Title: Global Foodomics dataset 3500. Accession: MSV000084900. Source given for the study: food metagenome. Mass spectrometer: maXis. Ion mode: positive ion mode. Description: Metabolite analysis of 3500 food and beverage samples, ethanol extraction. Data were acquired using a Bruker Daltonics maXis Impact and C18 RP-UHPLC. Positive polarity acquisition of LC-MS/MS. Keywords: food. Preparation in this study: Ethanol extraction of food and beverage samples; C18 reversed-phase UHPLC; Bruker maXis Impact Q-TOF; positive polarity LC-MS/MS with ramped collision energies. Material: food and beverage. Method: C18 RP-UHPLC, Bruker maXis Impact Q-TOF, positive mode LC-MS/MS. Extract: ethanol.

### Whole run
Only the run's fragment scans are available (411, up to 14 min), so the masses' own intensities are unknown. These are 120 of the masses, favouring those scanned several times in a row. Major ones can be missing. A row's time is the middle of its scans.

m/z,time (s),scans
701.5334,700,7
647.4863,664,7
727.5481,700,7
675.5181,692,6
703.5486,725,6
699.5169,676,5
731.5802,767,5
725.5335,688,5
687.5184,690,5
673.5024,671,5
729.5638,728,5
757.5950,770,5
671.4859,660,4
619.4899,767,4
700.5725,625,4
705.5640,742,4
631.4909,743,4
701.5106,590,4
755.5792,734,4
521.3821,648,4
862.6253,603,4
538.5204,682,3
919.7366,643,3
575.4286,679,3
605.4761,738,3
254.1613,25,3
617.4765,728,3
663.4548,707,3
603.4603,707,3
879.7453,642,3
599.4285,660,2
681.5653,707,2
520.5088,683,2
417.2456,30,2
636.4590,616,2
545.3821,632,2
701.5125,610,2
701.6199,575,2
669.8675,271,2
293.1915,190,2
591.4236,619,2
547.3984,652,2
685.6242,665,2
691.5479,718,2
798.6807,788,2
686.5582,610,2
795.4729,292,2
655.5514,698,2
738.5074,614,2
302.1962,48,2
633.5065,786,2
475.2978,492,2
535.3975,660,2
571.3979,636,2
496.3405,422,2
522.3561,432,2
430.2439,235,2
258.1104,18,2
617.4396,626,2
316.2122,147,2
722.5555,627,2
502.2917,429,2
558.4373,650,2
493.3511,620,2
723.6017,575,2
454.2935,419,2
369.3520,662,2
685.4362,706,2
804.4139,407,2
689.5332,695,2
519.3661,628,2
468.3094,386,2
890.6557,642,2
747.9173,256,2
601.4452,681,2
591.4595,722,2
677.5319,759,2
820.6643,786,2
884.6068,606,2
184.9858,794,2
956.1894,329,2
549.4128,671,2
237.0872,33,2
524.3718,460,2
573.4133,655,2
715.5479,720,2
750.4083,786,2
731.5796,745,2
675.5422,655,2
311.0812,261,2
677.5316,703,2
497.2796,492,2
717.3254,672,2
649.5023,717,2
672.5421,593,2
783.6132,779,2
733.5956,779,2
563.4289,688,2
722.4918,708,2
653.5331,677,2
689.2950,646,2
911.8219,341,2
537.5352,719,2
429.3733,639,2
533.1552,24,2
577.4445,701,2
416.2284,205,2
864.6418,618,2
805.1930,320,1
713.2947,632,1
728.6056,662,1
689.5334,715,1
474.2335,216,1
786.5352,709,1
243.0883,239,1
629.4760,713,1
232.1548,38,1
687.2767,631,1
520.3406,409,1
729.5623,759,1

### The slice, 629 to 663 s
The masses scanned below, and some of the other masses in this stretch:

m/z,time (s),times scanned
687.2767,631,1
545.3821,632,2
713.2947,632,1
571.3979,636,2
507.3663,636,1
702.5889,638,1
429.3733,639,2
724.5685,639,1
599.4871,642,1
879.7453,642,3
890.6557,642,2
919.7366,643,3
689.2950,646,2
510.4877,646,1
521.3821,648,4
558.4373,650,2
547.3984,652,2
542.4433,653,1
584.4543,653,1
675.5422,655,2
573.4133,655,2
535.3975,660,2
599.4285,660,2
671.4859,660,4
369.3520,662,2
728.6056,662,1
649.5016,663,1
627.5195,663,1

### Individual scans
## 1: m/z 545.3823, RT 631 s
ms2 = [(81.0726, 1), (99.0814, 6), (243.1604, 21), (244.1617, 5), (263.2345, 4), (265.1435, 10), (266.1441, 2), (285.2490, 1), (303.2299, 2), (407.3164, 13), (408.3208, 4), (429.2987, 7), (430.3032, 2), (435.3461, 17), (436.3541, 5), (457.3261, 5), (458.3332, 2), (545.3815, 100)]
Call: Best ion formula, uncertain: C31H54NaO6+.

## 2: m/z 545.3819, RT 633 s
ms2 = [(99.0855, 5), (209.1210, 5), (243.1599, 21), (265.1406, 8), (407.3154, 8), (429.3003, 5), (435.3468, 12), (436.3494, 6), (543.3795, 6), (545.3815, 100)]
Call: Best ion formula, uncertain: C31H54NaO6+.

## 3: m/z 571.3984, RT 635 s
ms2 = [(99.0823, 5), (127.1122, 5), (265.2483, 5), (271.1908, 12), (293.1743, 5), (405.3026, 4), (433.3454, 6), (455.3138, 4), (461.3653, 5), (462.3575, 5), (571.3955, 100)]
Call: Best ion formula, uncertain: C33H56NaO6+.

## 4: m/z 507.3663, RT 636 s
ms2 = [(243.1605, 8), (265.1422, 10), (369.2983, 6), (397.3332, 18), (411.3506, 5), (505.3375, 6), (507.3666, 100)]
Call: Best ion formula, uncertain: C28H52NaO6+.

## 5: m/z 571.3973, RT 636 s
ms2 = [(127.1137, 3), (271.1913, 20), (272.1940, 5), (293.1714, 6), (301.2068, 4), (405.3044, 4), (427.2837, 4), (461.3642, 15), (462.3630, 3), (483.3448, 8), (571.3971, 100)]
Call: Best ion formula, uncertain: C33H56NaO6+.

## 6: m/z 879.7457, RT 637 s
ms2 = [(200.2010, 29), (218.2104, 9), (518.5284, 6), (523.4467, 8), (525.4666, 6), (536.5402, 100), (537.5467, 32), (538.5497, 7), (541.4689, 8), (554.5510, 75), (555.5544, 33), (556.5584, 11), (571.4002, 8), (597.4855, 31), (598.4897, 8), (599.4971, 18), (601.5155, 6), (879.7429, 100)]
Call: Best ion formula, uncertain: C57H99O6+.

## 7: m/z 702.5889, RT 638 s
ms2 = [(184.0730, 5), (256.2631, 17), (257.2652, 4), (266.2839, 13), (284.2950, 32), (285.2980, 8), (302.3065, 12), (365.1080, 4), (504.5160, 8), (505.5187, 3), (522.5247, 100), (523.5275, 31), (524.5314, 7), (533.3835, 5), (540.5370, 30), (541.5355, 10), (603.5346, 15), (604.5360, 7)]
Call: A weak lead: HexCer 34:0;O2, C40H79NO8, [M+H]+.

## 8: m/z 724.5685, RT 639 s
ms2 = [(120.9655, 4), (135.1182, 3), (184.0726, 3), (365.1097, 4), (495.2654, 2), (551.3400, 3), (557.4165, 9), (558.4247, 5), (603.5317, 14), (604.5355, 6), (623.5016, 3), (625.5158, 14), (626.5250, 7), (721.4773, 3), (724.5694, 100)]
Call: Appears at about the same time as scan 7, and together they fit one molecule, C40H79NO8, as [M+H]+ there and [M+Na]+ here. A weak lead: HexCer 34:0;O2, C40H79NO8, [M+Na]+. Another ion of the same compound would help confirm this.

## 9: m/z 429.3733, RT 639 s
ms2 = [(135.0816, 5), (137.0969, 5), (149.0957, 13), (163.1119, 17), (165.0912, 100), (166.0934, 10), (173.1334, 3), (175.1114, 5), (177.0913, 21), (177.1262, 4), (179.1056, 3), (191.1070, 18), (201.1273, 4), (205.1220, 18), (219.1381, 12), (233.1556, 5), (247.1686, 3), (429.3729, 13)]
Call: C29H49O2+; most likely C29H48O2 as [M+H]+. No structure assigned.

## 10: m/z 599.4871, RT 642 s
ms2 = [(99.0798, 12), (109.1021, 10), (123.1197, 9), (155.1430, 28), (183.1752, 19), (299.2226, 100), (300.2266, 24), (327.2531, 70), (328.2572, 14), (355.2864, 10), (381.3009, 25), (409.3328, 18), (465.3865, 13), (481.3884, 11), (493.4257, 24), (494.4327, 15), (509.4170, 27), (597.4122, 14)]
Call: Best ion formula, uncertain: C35H67O7+.

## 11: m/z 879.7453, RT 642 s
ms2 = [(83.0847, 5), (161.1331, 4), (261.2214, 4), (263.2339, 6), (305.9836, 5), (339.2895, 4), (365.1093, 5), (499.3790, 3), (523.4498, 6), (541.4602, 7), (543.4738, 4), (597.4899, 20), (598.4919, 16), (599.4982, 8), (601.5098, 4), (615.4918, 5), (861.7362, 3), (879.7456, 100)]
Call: C57H99O6+; most likely C57H98O6 as [M+H]+. No structure assigned.

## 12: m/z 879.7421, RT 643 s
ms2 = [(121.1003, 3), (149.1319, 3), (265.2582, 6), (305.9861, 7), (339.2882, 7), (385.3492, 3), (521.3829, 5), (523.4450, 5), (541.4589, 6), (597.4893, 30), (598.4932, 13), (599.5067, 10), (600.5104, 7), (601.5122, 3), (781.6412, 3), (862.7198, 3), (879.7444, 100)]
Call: C57H99O6+; most likely C57H98O6 as [M+H]+. No structure assigned. Class: Glycerolipids. A better scan would help confirm this.

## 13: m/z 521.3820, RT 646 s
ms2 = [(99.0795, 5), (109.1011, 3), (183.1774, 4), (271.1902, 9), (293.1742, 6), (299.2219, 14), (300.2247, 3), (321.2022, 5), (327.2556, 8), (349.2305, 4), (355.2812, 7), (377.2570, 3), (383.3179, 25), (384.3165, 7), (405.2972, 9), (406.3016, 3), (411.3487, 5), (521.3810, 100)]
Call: Best ion formula, uncertain: C29H54NaO6+. A better scan would help confirm this.

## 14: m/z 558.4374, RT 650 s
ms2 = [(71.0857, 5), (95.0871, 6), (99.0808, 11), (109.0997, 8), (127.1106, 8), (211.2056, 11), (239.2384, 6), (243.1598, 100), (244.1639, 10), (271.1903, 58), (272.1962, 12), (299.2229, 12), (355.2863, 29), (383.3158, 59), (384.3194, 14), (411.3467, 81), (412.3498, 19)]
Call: Best ion formula, uncertain: C31H60NO7+.

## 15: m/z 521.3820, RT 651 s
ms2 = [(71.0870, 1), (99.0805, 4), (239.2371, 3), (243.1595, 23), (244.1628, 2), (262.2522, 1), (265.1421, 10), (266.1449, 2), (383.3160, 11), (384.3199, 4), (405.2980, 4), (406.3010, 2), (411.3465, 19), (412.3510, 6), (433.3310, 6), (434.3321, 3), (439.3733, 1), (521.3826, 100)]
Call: Best ion formula, uncertain: C29H54NaO6+.

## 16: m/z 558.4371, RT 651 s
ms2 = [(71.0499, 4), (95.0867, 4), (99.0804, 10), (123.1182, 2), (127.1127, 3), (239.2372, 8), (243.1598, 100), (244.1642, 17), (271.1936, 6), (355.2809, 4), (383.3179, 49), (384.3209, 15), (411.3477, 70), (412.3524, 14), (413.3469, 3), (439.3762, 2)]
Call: Best ion formula, uncertain: C31H60NO7+.

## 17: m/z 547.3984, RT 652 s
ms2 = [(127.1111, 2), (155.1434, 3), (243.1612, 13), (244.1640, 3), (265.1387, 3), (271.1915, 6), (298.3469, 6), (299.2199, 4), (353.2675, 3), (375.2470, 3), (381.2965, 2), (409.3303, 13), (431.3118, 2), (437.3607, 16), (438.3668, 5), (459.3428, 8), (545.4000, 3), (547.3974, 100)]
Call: Best ion formula, uncertain: C31H56NaO6+.

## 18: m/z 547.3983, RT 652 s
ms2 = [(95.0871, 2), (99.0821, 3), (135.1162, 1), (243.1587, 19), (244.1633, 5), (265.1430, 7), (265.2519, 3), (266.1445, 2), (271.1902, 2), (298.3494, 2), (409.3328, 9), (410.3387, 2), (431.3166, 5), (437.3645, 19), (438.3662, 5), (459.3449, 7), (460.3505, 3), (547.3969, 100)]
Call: Best ion formula, uncertain: C31H56NaO6+.

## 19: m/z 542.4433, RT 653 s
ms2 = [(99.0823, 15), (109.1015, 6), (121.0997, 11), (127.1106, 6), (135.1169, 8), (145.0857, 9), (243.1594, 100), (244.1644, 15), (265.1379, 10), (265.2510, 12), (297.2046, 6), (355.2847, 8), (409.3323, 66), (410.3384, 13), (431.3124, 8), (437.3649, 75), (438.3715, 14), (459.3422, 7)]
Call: Best ion formula, uncertain: C31H60NO6+.

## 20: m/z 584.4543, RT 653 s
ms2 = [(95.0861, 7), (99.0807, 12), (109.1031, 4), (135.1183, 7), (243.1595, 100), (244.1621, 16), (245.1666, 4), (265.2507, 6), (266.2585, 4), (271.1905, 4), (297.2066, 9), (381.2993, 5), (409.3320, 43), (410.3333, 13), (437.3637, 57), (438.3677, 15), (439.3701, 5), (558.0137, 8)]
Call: By mass alone: 99.0807 C6H11O+, 95.0861 C7H11+.

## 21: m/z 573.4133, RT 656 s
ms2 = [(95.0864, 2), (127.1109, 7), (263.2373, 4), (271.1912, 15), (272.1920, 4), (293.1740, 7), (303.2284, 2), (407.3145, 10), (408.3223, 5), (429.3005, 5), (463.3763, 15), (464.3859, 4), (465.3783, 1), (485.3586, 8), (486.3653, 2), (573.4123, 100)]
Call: Best ion formula, uncertain: C33H58NaO6+.

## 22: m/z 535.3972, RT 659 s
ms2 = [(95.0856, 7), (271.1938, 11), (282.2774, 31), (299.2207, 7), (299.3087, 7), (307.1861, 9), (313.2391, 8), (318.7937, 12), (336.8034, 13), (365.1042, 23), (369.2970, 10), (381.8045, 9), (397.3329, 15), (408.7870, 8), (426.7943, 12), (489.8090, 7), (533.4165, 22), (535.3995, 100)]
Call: Composition C30H56NaO6+; not identified further. A better scan would help confirm this. Some main peaks are unassigned, so the spectrum may be mixed.

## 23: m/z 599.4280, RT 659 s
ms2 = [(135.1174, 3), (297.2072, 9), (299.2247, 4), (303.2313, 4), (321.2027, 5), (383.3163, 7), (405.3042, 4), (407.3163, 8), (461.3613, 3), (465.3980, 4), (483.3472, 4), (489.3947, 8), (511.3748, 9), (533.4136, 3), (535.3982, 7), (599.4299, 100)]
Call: Best ion formula, uncertain: C35H60NaO6+.

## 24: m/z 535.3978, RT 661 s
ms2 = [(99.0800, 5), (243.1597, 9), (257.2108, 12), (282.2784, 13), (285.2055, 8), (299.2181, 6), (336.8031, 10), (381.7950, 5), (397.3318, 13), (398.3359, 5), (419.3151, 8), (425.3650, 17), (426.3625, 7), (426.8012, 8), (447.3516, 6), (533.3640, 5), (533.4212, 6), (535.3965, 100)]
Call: Composition C30H56NaO6+; not identified further. A better scan would help confirm this.

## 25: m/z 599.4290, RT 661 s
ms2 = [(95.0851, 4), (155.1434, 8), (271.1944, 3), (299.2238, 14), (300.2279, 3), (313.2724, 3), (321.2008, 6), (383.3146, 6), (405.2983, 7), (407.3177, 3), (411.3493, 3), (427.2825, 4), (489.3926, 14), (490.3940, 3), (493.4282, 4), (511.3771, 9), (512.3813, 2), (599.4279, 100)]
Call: Best ion formula, uncertain: C35H60NaO6+.

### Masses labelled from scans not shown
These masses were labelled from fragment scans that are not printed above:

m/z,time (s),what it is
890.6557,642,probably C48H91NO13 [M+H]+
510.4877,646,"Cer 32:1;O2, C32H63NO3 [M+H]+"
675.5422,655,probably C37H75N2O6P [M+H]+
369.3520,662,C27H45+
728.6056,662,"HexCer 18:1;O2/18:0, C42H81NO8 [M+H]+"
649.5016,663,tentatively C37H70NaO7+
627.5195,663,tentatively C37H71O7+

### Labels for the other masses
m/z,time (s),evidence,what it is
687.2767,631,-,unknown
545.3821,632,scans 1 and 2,tentatively C31H54NaO6+
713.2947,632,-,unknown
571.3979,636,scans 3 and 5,tentatively C33H56NaO6+
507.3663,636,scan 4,tentatively C28H52NaO6+
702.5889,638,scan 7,"tentatively HexCer 34:0;O2, C40H79NO8 [M+H]+"
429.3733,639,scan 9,probably C29H48O2 [M+H]+
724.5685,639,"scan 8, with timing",probably [M+Na]+ of the molecule that gives 702.5889 (tentatively HexCer 34:0;O2)
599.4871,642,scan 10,tentatively C35H67O7+
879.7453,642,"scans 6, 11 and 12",probably C57H98O6 [M+H]+
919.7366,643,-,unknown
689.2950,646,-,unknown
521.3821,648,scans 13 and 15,tentatively C29H54NaO6+
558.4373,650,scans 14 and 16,tentatively C31H60NO7+
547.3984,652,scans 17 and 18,tentatively C31H56NaO6+
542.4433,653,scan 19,tentatively C31H60NO6+
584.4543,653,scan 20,unknown
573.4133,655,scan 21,tentatively C33H58NaO6+
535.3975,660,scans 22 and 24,probably C30H56NaO6+ (the spectrum may be mixed)
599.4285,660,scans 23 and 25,tentatively C35H60NaO6+
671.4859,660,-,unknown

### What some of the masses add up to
- At 638 s, 2 masses probably come from one molecule, tentatively HexCer 34:0;O2 (C40H79NO8): 702.5889 [M+H]+ and 724.5685 [M+Na]+.